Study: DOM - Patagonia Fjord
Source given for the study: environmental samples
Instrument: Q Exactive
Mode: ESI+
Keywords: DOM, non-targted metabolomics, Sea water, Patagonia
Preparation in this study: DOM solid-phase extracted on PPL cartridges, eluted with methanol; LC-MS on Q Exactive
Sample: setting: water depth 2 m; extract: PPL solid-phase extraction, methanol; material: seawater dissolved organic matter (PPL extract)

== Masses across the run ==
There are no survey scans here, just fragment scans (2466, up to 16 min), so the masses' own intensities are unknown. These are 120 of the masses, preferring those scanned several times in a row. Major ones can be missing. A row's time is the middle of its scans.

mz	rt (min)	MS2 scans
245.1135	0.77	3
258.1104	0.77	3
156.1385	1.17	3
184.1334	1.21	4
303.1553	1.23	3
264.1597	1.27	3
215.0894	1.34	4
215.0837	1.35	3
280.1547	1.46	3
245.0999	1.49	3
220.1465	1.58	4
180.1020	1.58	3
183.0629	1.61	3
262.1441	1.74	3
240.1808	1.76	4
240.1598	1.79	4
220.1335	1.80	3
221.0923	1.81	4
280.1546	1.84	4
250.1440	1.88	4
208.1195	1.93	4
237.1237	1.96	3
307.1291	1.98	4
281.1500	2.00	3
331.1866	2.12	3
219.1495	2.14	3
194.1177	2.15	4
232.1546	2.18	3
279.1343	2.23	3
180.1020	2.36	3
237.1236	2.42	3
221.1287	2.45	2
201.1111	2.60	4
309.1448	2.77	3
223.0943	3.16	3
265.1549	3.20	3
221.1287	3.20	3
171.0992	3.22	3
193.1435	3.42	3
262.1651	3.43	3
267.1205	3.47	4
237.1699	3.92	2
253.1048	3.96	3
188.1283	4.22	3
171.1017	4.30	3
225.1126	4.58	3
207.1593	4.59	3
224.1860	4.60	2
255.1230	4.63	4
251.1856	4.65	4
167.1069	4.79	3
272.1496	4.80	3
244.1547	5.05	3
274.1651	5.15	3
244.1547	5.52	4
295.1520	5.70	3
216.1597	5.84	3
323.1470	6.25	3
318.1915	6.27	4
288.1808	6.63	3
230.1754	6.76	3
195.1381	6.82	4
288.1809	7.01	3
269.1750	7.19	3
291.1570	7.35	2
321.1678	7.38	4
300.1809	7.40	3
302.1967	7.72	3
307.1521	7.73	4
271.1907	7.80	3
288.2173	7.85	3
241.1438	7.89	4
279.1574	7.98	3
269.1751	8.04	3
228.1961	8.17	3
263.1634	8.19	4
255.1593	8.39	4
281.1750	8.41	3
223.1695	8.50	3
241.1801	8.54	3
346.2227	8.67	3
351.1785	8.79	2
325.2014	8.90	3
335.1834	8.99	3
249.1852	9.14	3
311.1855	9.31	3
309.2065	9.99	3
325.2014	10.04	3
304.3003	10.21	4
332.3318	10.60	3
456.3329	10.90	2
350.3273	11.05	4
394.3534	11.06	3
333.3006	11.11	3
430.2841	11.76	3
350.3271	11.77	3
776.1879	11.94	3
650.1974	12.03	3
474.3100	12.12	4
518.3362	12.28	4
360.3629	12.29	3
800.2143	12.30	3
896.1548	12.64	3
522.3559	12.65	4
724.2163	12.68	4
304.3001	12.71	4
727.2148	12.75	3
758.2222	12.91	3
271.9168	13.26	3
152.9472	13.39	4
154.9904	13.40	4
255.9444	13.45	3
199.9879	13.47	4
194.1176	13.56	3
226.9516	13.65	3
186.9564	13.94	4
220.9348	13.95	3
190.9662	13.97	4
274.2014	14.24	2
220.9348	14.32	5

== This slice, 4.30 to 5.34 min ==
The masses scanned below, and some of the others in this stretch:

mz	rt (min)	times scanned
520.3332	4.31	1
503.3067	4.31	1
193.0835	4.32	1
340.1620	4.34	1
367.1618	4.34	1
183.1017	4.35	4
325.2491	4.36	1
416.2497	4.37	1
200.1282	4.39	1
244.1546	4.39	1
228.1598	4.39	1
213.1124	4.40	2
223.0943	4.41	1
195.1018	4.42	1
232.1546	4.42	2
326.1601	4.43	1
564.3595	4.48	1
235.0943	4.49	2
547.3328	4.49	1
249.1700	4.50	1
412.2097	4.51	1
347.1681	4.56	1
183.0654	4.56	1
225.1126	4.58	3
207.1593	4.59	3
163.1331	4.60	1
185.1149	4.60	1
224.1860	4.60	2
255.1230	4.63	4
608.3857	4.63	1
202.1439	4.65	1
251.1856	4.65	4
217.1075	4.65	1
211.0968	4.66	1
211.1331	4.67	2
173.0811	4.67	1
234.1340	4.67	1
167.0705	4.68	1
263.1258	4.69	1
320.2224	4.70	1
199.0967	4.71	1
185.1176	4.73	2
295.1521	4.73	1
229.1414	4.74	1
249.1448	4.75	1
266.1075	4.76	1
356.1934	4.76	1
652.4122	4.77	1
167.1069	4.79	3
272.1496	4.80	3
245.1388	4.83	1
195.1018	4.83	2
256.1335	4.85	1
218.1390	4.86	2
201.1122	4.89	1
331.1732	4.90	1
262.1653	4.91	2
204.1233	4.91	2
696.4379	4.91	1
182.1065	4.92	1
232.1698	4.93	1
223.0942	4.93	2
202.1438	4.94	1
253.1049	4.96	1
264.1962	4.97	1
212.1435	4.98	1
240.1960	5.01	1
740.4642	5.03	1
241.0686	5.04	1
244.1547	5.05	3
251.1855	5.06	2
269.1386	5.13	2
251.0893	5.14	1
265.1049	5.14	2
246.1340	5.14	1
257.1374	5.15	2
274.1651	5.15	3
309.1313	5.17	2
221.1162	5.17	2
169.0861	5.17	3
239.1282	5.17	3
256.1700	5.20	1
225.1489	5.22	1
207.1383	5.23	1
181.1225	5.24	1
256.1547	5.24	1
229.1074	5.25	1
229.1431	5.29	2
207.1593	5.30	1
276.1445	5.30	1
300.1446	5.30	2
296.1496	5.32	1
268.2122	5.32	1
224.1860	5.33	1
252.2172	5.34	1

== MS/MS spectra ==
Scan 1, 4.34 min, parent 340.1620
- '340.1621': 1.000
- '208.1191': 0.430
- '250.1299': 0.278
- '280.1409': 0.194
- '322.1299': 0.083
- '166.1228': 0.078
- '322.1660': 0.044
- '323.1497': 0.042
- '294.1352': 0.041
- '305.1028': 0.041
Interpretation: Mass differences fit C2H4O2 to 280.1409, C5H8O4 to 208.1191. Low-mass fragments fit 166.1228 C10H16NO+. No formula scored well. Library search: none.

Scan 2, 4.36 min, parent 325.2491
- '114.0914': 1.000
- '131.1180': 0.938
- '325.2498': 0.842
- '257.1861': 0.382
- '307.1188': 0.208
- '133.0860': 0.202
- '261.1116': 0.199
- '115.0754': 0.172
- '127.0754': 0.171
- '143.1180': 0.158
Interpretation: The ion is C18H33N2O3+.
Annotated peaks: 325.2498 C18H33N2O3+ (precursor) | 257.1861 C13H25N2O3+ | 143.1180 C7H15N2O+ | 131.1180 C6H15N2O+ | 127.0754 C7H11O2+ | 115.0754 C6H11O2+ | 114.0914 C6H12NO+

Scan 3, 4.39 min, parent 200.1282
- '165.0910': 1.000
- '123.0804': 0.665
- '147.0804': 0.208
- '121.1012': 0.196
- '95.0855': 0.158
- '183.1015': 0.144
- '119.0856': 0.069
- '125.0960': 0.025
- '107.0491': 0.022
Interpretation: The ion is C10H18NO3+.
Annotated peaks: 183.1015 C10H15O3+ | 165.0910 C10H13O2+ | 147.0804 C10H11O+ | 119.0856 C9H11+ | 95.0855 C7H11+

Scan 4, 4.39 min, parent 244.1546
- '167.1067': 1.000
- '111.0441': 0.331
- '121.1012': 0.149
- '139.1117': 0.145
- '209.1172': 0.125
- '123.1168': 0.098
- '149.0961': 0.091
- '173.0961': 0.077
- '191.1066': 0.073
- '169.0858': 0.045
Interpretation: The ion is C12H22NO4+.
Annotated peaks: 209.1172 C12H17O3+ | 191.1066 C12H15O2+ | 173.0961 C12H13O+ | 169.0858 C9H13O3+ | 167.1067 C10H15O2+ | 149.0961 C10H13O+ | 139.1117 C9H15O+ | 123.1168 C9H15+ | 111.0441 C6H7O2+

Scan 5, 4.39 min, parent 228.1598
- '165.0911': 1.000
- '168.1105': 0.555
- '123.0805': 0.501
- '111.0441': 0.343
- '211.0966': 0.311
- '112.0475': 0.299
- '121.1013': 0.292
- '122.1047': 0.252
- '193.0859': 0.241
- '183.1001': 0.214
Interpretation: Tentative composition C12H22NO3+.
Annotated peaks: 165.0911 C10H13O2+ | 111.0441 C6H7O2+

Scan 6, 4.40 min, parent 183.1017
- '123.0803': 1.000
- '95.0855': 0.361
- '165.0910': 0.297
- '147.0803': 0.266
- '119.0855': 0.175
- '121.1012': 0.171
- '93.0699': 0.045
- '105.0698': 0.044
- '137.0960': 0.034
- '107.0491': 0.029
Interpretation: The ion is C10H15O3+.
Annotated peaks: 165.0910 C10H13O2+ | 147.0803 C10H11O+ | 119.0855 C9H11+ | 105.0698 C8H9+ | 95.0855 C7H11+ | 93.0699 C7H9+

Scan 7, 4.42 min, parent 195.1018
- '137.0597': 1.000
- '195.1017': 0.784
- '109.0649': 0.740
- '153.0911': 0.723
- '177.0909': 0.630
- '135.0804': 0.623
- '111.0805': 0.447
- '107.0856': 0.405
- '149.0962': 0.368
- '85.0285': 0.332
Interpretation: The ion is C11H15O3+.
Annotated peaks: 195.1017 C11H15O3+ (precursor) | 177.0909 C11H13O2+ | 153.0911 C9H13O2+ | 149.0962 C10H13O+ | 137.0597 C8H9O2+ | 135.0804 C9H11O+ | 111.0805 C7H11O+ | 109.0649 C7H9O+ | 107.0856 C8H11+ | 85.0285 C4H5O2+

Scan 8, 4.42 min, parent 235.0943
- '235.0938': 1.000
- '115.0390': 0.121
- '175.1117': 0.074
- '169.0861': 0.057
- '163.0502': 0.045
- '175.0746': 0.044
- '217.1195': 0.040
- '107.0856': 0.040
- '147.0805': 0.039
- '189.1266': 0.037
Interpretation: The ion is C11H16NaO4+. This ion alone may not settle the call.
Annotated peaks: 235.0938 C11H16NaO4+ (precursor) | 175.0746 C11H11O2+ | 169.0861 C9H13O3+ | 147.0805 C10H11O+ | 115.0390 C5H7O3+ | 107.0856 C8H11+

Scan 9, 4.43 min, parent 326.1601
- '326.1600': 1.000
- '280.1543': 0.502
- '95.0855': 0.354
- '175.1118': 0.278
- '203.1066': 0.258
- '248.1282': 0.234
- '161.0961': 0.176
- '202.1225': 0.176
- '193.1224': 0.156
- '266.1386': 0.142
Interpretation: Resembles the [M+H]+ spectrum of 3-Pyrrolidineacetic acid, 2-carboxy-4-[(1Z,3E,5R)-5-carboxy-1-methyl-1,3-hexadien-1-yl]-, (2S,3S,4S)- (CC(=CC=CC(C)C(=O)O)C1CNC(C(=O)O)C1CC(=O)O, m/z 312.1442); the precursor differs by +CH2. That gives C16H23NO6 ([M+H]+). Suggests one more CH2 (methylated form or homolog). The scaffold is a hypothesis.
Annotated peaks: 326.1600 C16H24NO6+ (precursor) | 280.1543 C15H22NO4+ | 266.1386 C14H20NO4+ | 248.1282 C14H18NO3+ | 203.1066 C13H15O2+ | 202.1225 C13H16NO+ | 193.1224 C12H17O2+ | 175.1118 C12H15O+ | 161.0961 C11H13O+ | 95.0855 C7H11+

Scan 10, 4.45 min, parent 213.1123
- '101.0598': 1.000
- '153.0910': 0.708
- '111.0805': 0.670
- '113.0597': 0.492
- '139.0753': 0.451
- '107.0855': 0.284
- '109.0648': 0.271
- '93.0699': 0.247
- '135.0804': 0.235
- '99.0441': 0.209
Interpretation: The ion is C11H17O4+.
Annotated peaks: 153.0910 C9H13O2+ | 139.0753 C8H11O2+ | 135.0804 C9H11O+ | 113.0597 C6H9O2+ | 111.0805 C7H11O+ | 109.0648 C7H9O+ | 107.0855 C8H11+ | 101.0598 C5H9O2+ | 99.0441 C5H7O2+ | 93.0699 C7H9+

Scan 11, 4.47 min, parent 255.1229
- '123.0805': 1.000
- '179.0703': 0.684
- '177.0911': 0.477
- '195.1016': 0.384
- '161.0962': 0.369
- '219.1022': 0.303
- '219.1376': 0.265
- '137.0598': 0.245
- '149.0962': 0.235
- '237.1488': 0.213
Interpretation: C13H19O5+; most likely C13H18O5 as [M+H]+. No structure assigned.
Annotated peaks: 219.1022 C13H15O3+ | 195.1016 C11H15O3+ | 179.0703 C10H11O3+ | 177.0911 C11H13O2+ | 161.0962 C11H13O+ | 149.0962 C10H13O+ | 137.0598 C8H9O2+

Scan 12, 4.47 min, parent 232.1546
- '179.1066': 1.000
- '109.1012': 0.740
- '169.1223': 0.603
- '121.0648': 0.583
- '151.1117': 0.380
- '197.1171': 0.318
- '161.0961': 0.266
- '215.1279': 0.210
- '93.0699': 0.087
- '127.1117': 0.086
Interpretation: The ion is C11H22NO4+.
Annotated peaks: 215.1279 C11H19O4+ | 197.1171 C11H17O3+ | 179.1066 C11H15O2+ | 169.1223 C10H17O2+ | 161.0961 C11H13O+ | 151.1117 C10H15O+ | 127.1117 C8H15O+ | 121.0648 C8H9O+ | 109.1012 C8H13+ | 93.0699 C7H9+

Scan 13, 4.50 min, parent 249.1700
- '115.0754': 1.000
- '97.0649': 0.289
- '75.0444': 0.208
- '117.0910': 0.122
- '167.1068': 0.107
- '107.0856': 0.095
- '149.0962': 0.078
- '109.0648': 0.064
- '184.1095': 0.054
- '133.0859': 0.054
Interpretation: C12H25O5+; most likely C12H24O5 as [M+H]+. No structure assigned.
Annotated peaks: 167.1068 C10H15O2+ | 149.0962 C10H13O+ | 133.0859 C6H13O3+ | 117.0910 C6H13O2+ | 115.0754 C6H11O2+ | 109.0648 C7H9O+ | 107.0856 C8H11+ | 97.0649 C6H9O+ | 75.0444 C3H7O2+

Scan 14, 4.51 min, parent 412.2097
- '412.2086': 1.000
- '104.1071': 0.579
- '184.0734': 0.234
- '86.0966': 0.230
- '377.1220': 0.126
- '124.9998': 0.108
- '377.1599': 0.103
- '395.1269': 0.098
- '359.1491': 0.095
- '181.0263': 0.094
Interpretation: A weak lead: LPC 9:1;O, C17H34NO8P, [M+H]+.
Annotated peaks: 412.2086 C17H35NO8P+ (precursor) | 184.0734 C5H15NO4P+ | 181.0263 C5H10O5P+ | 124.9998 C2H6O4P+ | 104.1071 C5H14NO+ | 86.0966 C5H12N+

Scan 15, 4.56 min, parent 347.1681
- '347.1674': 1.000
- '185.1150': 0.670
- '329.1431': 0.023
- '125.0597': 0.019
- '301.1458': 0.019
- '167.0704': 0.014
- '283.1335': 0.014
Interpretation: C14H28NaO8+; most likely C14H28O8 as [M+Na]+. No structure assigned.
Annotated peaks: 347.1674 C14H28NaO8+ (precursor) | 185.1150 C8H18NaO3+

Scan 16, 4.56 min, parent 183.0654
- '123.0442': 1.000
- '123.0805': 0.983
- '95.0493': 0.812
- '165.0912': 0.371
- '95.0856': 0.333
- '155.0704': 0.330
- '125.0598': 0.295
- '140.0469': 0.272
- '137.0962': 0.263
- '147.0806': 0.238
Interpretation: C9H11O4+; most likely C9H10O4 as [M+H]+. No structure assigned.
Annotated peaks: 155.0704 C8H11O3+ | 140.0469 C7H8O3+• | 125.0598 C7H9O2+ | 123.0442 C7H7O2+ | 95.0856 C7H11+ | 95.0493 C6H7O+

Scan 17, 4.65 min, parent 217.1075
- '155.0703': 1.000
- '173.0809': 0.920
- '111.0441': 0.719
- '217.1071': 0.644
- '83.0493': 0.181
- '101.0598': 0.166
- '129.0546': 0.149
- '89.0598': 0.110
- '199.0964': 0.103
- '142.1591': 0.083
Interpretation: The ion is C10H17O5+.
Annotated peaks: 217.1071 C10H17O5+ (precursor) | 199.0964 C10H15O4+ | 173.0809 C8H13O4+ | 155.0703 C8H11O3+ | 129.0546 C6H9O3+ | 111.0441 C6H7O2+ | 101.0598 C5H9O2+ | 89.0598 C4H9O2+ | 83.0493 C5H7O+

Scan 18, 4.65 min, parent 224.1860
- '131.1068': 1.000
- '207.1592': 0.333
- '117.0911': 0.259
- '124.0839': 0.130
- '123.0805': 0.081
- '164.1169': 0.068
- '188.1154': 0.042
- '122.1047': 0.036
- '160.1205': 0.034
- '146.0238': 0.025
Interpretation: C10H26NO4+; most likely C10H22O4 as [M+NH4]+. No structure assigned.
Ranked candidates for C10H22O4 [M+NH4]+: 8% COCC(C)OCC(C)OCC(C)O | 7% 3-[3-(3-methoxypropoxy)propoxy]propan-1-ol, COCCCOCCCOCCCO | 7% 1-[1-(2-methoxypropoxy)propan-2-yloxy]propan-2-ol, COC(C)COCC(C)OCC(C)O | 3% 1-[2-(2-methoxypropoxy)propoxy]propan-2-ol, COC(C)COC(C)COCC(C)O | 75% none of these
Annotated peaks: 207.1592 C10H23O4+ | 131.1068 C7H15O2+ | 117.0911 C6H13O2+

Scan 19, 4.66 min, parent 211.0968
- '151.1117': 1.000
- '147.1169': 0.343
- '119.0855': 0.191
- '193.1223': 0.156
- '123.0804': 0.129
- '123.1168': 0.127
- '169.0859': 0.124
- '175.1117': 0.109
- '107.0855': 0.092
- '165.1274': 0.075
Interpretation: The ion is C11H15O4+.
Annotated peaks: 169.0859 C9H13O3+ | 123.1168 C9H15+ | 119.0855 C9H11+ | 107.0855 C8H11+

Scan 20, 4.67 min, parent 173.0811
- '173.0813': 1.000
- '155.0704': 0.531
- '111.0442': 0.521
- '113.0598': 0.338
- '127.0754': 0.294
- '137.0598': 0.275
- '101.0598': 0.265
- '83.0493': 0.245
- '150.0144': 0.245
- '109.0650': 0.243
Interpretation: The ion is C8H13O4+. May be an in-source fragment.
Annotated peaks: 173.0813 C8H13O4+ (precursor) | 155.0704 C8H11O3+ | 137.0598 C8H9O2+ | 127.0754 C7H11O2+ | 113.0598 C6H9O2+ | 111.0442 C6H7O2+ | 109.0650 C7H9O+ | 101.0598 C5H9O2+ | 83.0493 C5H7O+

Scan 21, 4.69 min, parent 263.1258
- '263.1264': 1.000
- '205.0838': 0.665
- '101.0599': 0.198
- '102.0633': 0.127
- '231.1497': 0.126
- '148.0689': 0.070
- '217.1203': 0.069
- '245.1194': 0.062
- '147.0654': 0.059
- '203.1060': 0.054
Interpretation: C13H20NaO4+; most likely C13H20O4 as [M+Na]+. No structure assigned.
Annotated peaks: 263.1264 C13H20NaO4+ (precursor) | 217.1203 C12H18NaO2+ | 205.0838 C10H14NaO3+ | 203.1060 C13H15O2+ | 147.0654 C6H11O4+ | 101.0599 C5H9O2+

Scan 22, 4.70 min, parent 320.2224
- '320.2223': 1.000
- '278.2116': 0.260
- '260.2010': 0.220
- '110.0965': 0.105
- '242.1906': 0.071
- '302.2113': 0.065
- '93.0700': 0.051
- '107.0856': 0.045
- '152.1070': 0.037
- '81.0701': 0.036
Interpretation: The ion is C19H30NO3+.
Annotated peaks: 320.2223 C19H30NO3+ (precursor) | 302.2113 C19H28NO2+ | 278.2116 C17H28NO2+ | 260.2010 C17H26NO+ | 242.1906 C17H24N+ | 152.1070 C9H14NO+ | 110.0965 C7H12N+ | 107.0856 C8H11+ | 93.0700 C7H9+ | 81.0701 C6H9+

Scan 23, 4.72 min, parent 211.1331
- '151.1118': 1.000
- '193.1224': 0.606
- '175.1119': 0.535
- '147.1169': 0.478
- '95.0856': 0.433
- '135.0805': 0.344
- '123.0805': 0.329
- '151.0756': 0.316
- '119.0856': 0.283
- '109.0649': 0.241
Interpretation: The ion is C12H19O3+.
Annotated peaks: 193.1224 C12H17O2+ | 175.1119 C12H15O+ | 151.1118 C10H15O+ | 151.0756 C9H11O2+ | 147.1169 C11H15+ | 135.0805 C9H11O+ | 119.0856 C9H11+ | 109.0649 C7H9O+ | 95.0856 C7H11+

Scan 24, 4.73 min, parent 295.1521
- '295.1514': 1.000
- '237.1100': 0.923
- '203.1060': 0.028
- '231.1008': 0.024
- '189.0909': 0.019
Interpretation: The ion is C14H24NaO5+. This ion alone may not settle the call.
Annotated peaks: 295.1514 C14H24NaO5+ (precursor) | 237.1100 C11H18NaO4+

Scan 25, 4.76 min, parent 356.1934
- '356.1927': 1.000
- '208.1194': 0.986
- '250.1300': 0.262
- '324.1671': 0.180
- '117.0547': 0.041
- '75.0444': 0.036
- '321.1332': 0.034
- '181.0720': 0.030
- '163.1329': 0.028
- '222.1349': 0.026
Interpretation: Mass differences fit CH4O to 324.1671. No formula scored well. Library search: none.

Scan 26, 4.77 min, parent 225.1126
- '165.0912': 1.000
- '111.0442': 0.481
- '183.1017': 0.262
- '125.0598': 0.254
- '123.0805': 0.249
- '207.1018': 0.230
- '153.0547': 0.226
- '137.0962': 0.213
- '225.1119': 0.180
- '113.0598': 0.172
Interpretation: The ion is C12H17O4+.
Annotated peaks: 225.1119 C12H17O4+ (precursor) | 207.1018 C12H15O3+ | 183.1017 C10H15O3+ | 165.0912 C10H13O2+ | 153.0547 C8H9O3+ | 137.0962 C9H13O+ | 125.0598 C7H9O2+ | 113.0598 C6H9O2+ | 111.0442 C6H7O2+

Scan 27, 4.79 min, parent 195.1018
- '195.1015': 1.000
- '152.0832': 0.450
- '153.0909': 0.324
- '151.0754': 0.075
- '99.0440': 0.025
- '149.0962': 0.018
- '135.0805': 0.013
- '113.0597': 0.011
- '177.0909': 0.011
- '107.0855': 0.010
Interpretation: The ion is C11H15O3+.
Annotated peaks: 195.1015 C11H15O3+ (precursor) | 153.0909 C9H13O2+ | 152.0832 C9H12O2+• | 151.0754 C9H11O2+ | 99.0440 C5H7O2+

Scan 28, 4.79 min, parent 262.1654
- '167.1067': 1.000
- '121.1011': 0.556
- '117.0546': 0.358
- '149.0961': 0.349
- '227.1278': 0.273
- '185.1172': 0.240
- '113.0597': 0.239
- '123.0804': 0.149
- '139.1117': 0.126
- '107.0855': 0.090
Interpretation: C12H24NO5+; most likely C12H20O5 as [M+NH4]+. No structure assigned.
Annotated peaks: 227.1278 C12H19O4+ | 185.1172 C10H17O3+ | 167.1067 C10H15O2+ | 149.0961 C10H13O+ | 139.1117 C9H15O+ | 117.0546 C5H9O3+ | 113.0597 C6H9O2+ | 107.0855 C8H11+

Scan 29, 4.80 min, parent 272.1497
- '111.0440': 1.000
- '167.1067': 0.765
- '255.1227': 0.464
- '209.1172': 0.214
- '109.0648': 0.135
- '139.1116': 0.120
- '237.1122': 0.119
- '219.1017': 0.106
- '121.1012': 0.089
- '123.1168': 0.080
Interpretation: C13H22NO5+; most likely C13H18O5 as [M+NH4]+. No structure assigned.
Annotated peaks: 255.1227 C13H19O5+ | 237.1122 C13H17O4+ | 219.1017 C13H15O3+ | 209.1172 C12H17O3+ | 167.1067 C10H15O2+ | 139.1116 C9H15O+ | 123.1168 C9H15+ | 111.0440 C6H7O2+ | 109.0648 C7H9O+

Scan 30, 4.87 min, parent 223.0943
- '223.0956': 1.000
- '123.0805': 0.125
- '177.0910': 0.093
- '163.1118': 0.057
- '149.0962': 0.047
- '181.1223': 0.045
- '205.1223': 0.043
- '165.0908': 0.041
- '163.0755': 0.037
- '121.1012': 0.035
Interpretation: Tentative composition C10H16NaO4+.
Annotated peaks: 223.0956 C10H16NaO4+ (precursor) | 165.0908 C10H13O2+ | 163.0755 C10H11O2+ | 149.0962 C10H13O+

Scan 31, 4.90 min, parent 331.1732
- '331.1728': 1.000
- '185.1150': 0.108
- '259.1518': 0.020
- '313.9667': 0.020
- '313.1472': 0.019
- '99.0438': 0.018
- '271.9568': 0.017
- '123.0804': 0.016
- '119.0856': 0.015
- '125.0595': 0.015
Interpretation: Mass differences fit C6H10O4 to 185.1150. Low-mass fragments fit 125.0595 C7H9O2+, 119.0856 C9H11+, 99.0438 C5H7O2+. Tentative formulas, best first: C14H28NaO7+ 0.13. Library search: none.

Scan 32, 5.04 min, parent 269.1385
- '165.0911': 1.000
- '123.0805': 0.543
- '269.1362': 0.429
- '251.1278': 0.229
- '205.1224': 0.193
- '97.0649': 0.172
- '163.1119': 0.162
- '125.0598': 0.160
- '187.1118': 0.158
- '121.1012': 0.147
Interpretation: The ion is C14H21O5+. This scan alone may not settle the call.
Annotated peaks: 269.1362 C14H21O5+ (precursor) | 251.1278 C14H19O4+ | 205.1224 C13H17O2+ | 187.1118 C13H15O+ | 165.0911 C10H13O2+ | 163.1119 C11H15O+ | 125.0598 C7H9O2+ | 97.0649 C6H9O+

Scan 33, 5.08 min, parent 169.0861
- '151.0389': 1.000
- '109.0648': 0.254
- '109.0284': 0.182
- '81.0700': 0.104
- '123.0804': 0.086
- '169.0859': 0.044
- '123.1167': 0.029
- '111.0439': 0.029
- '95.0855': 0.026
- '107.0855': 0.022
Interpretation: C9H13O3+; most likely C9H12O3 as [M+H]+. No structure assigned.

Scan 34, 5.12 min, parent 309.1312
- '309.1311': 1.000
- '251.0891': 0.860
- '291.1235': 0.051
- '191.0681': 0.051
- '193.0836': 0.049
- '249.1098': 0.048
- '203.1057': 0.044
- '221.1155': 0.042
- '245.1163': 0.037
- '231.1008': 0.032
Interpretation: C14H22NaO6+; most likely C14H22O6 as [M+Na]+. No structure assigned.
Annotated peaks: 309.1311 C14H22NaO6+ (precursor) | 251.0891 C11H16NaO5+ | 249.1098 C12H18NaO4+ | 221.1155 C11H18NaO3+ | 193.0836 C9H14NaO3+ | 191.0681 C9H12NaO3+

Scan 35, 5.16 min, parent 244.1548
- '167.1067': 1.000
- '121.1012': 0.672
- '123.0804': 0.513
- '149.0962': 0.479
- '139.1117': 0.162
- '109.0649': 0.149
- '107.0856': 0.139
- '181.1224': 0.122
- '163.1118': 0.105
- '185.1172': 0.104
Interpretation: The ion is C12H22NO4+.
Annotated peaks: 185.1172 C10H17O3+ | 181.1224 C11H17O2+ | 167.1067 C10H15O2+ | 163.1118 C11H15O+ | 149.0962 C10H13O+ | 139.1117 C9H15O+ | 109.0649 C7H9O+ | 107.0856 C8H11+

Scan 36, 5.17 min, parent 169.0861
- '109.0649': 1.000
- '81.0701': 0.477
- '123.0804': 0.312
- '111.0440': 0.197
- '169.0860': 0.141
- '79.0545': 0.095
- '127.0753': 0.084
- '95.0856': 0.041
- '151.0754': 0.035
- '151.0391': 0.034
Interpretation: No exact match. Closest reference: Vanylglycol, COc1cc(C(O)CO)ccc1O ([M+H-H2O]+ 167.0703), shifted by +2.0157 (+H2). Ion formula C9H13O3+. The formula is firmer than the structure.
Annotated peaks: 169.0860 C9H13O3+ (precursor) | 151.0754 C9H11O2+ | 127.0753 C7H11O2+ | 111.0440 C6H7O2+ | 109.0649 C7H9O+ | 81.0701 C6H9+ | 79.0545 C6H7+

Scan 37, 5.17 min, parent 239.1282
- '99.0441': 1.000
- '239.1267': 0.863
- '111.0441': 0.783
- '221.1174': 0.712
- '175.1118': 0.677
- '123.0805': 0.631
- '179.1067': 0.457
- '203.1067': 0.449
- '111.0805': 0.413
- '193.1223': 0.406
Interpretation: The ion is C13H19O4+.
Annotated peaks: 239.1267 C13H19O4+ (precursor) | 221.1174 C13H17O3+ | 203.1067 C13H15O2+ | 193.1223 C12H17O2+ | 179.1067 C11H15O2+ | 175.1118 C12H15O+ | 111.0805 C7H11O+ | 111.0441 C6H7O2+ | 99.0441 C5H7O2+

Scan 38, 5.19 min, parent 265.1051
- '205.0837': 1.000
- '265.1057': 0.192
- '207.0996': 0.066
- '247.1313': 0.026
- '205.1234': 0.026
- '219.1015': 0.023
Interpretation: C12H18NaO5+; most likely C12H18O5 as [M+Na]+. No structure assigned.
Annotated peaks: 265.1057 C12H18NaO5+ (precursor) | 207.0996 C10H16NaO3+ | 205.0837 C10H14NaO3+

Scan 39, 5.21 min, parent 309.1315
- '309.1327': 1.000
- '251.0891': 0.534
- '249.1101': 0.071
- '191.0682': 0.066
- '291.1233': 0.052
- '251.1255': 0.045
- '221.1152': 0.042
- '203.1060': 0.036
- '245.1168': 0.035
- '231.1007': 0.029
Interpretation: C14H22NaO6+; most likely C14H22O6 as [M+Na]+. No structure assigned.
Annotated peaks: 309.1327 C14H22NaO6+ (precursor) | 251.1255 C12H20NaO4+ | 251.0891 C11H16NaO5+ | 249.1101 C12H18NaO4+ | 221.1152 C11H18NaO3+ | 203.1060 C13H15O2+ | 191.0682 C9H12NaO3+

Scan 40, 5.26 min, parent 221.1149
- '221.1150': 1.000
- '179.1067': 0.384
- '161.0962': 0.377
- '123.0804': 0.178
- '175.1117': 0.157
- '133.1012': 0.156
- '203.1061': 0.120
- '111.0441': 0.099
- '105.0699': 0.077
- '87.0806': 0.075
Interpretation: The ion is C11H18NaO3+. This ion alone may not settle the call.
Annotated peaks: 221.1150 C11H18NaO3+ (precursor) | 179.1067 C11H15O2+ | 161.0962 C11H13O+ | 133.1012 C10H13+ | 111.0441 C6H7O2+ | 105.0699 C8H9+ | 87.0806 C5H11O+

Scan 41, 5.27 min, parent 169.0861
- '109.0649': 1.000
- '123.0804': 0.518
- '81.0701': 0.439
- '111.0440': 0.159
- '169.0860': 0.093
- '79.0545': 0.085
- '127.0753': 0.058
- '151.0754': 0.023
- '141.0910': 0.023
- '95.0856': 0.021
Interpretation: The ion is C9H13O3+.
Annotated peaks: 169.0860 C9H13O3+ (precursor) | 127.0753 C7H11O2+ | 111.0440 C6H7O2+ | 109.0649 C7H9O+ | 81.0701 C6H9+ | 79.0545 C6H7+

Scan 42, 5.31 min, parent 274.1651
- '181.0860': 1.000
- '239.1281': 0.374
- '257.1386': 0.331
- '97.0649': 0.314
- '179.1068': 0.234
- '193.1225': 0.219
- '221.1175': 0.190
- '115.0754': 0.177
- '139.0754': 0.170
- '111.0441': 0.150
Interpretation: C13H24NO5+; most likely C13H20O5 as [M+NH4]+. No structure assigned. This scan alone may not settle the call.
Annotated peaks: 257.1386 C13H21O5+ | 239.1281 C13H19O4+ | 221.1175 C13H17O3+ | 193.1225 C12H17O2+ | 181.0860 C10H13O3+ | 179.1068 C11H15O2+ | 139.0754 C8H11O2+ | 115.0754 C6H11O2+ | 111.0441 C6H7O2+ | 97.0649 C6H9O+

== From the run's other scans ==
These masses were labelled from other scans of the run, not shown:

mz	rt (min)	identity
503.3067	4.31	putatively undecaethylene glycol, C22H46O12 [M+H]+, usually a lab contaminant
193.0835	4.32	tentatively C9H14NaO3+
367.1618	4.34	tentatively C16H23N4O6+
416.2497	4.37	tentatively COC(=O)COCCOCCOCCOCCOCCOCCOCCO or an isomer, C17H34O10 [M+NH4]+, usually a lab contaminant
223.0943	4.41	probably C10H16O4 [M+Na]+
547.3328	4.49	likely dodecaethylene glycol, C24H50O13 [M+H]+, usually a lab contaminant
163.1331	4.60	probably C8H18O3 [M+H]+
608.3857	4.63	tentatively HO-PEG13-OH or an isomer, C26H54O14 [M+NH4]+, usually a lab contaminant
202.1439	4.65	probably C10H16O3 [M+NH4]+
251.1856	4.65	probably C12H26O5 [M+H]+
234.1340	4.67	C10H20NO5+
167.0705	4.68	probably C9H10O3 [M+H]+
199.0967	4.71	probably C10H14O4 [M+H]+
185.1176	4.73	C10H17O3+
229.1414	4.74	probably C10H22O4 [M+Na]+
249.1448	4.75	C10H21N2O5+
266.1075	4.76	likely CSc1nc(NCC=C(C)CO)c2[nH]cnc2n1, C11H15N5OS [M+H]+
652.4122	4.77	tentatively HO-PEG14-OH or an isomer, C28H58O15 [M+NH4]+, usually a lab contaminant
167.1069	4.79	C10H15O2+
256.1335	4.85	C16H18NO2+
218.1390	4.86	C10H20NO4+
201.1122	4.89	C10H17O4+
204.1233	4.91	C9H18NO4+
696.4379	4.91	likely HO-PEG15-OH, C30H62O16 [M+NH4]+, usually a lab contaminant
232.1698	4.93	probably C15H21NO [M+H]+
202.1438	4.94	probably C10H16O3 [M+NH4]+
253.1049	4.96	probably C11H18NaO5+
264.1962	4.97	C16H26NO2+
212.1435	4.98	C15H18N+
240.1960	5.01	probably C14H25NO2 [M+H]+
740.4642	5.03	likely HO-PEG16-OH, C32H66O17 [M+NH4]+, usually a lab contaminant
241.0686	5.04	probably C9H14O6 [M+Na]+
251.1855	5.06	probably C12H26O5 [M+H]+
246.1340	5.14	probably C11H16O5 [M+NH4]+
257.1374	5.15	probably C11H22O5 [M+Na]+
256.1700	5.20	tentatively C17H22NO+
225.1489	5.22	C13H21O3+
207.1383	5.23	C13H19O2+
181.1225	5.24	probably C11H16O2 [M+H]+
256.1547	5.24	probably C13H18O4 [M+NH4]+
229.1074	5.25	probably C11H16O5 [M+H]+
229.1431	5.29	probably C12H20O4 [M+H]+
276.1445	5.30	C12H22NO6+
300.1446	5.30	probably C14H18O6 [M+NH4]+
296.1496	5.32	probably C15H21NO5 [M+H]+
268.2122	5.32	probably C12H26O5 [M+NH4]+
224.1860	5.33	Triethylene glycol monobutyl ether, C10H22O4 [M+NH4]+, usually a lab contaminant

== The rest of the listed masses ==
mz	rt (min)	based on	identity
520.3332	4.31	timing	probably [M+NH4]+ of the molecule that gives 503.3067 (putatively undecaethylene glycol), usually a lab contaminant
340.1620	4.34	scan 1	unassigned
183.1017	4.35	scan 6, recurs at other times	C10H15O3+ (perhaps background, or a peak's tail)
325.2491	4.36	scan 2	C18H33N2O3+
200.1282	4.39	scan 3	C10H18NO3+
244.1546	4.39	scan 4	C12H22NO4+
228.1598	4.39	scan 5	tentatively C12H22NO3+
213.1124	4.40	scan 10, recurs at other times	C11H17O4+ (perhaps background, or a peak's tail)
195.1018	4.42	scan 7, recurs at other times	C11H15O3+ (perhaps background, or a peak's tail)
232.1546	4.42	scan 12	C11H22NO4+
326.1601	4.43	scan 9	probably C16H23NO6 [M+H]+
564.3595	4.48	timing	probably [M+NH4]+ of the molecule that gives 547.3328 (likely dodecaethylene glycol), usually a lab contaminant
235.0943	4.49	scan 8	probably C11H16NaO4+
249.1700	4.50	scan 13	probably C12H24O5 [M+H]+
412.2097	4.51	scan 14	tentatively LPC 9:1;O, C17H34NO8P [M+H]+
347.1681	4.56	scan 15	probably C14H28O8 [M+Na]+
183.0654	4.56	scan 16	probably C9H10O4 [M+H]+
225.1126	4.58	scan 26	C12H17O4+
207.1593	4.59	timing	probably [M+H]+ of the molecule that gives 224.1860 (C10H22O4)
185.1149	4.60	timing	probably [M+Na]+ of the molecule that gives 163.1331 (C8H18O3)
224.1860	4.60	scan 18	probably C10H22O4 [M+NH4]+
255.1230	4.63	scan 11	probably C13H18O5 [M+H]+
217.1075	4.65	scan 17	C10H17O5+
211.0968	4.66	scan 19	C11H15O4+
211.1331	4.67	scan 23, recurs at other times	C12H19O3+ (perhaps background, or a peak's tail)
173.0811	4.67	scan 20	C8H13O4+
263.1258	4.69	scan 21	probably C13H20O4 [M+Na]+
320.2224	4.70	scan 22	C19H30NO3+
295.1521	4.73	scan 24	probably C14H24NaO5+
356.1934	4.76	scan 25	unassigned
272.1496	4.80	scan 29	probably C13H18O5 [M+NH4]+
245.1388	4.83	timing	probably [M+H]+ of the molecule that gives 262.1653 (C12H20O5)
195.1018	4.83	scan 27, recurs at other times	C11H15O3+ (perhaps background, or a peak's tail)
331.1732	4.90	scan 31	unassigned
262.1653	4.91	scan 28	probably C12H20O5 [M+NH4]+
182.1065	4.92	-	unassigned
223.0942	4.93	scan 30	tentatively C10H16NaO4+
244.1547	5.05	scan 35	C12H22NO4+
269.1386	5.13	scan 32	probably C14H21O5+
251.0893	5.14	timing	probably [M+Na]+ of the molecule that gives 246.1340 (C11H16O5)
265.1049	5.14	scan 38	probably C12H18O5 [M+Na]+
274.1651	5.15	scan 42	probably C13H20O5 [M+NH4]+
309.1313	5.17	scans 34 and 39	probably C14H22O6 [M+Na]+
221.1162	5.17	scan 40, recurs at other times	probably C11H18NaO3+ (perhaps background, or a peak's tail)
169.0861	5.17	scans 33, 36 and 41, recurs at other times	probably C9H12O3 [M+H]+ (perhaps background, or a peak's tail)
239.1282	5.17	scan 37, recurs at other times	C13H19O4+ (perhaps background, or a peak's tail)
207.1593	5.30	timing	probably [M+H]+ of the molecule that gives 224.1860 (Triethylene glycol monobutyl ether), usually a lab contaminant
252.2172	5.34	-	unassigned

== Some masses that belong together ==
- At 4.31 min, 2 masses probably come from one molecule, putatively undecaethylene glycol (C22H46O12), usually a lab contaminant: 503.3067 [M+H]+ and 520.3332 [M+NH4]+.
- At 4.49 min, 2 masses probably come from one molecule, likely dodecaethylene glycol (C24H50O13), usually a lab contaminant: 547.3328 [M+H]+ and 564.3595 [M+NH4]+.
- At 4.60 min, 2 masses probably come from one molecule, C8H18O3: 163.1331 [M+H]+ and 185.1149 [M+Na]+.
- At 4.60 min, 2 masses probably come from one molecule, C10H22O4: 224.1860 [M+NH4]+ and 207.1593 [M+H]+.
- At 4.91 min, 2 masses probably come from one molecule, C12H20O5: 262.1653 [M+NH4]+ and 245.1388 [M+H]+.
- At 5.14 min, 2 masses probably come from one molecule, C11H16O5: 246.1340 [M+NH4]+ and 251.0893 [M+Na]+.
- At 5.33 min, 2 masses probably come from one molecule, Triethylene glycol monobutyl ether (C10H22O4), usually a lab contaminant: 224.1860 [M+NH4]+ and 207.1593 [M+H]+.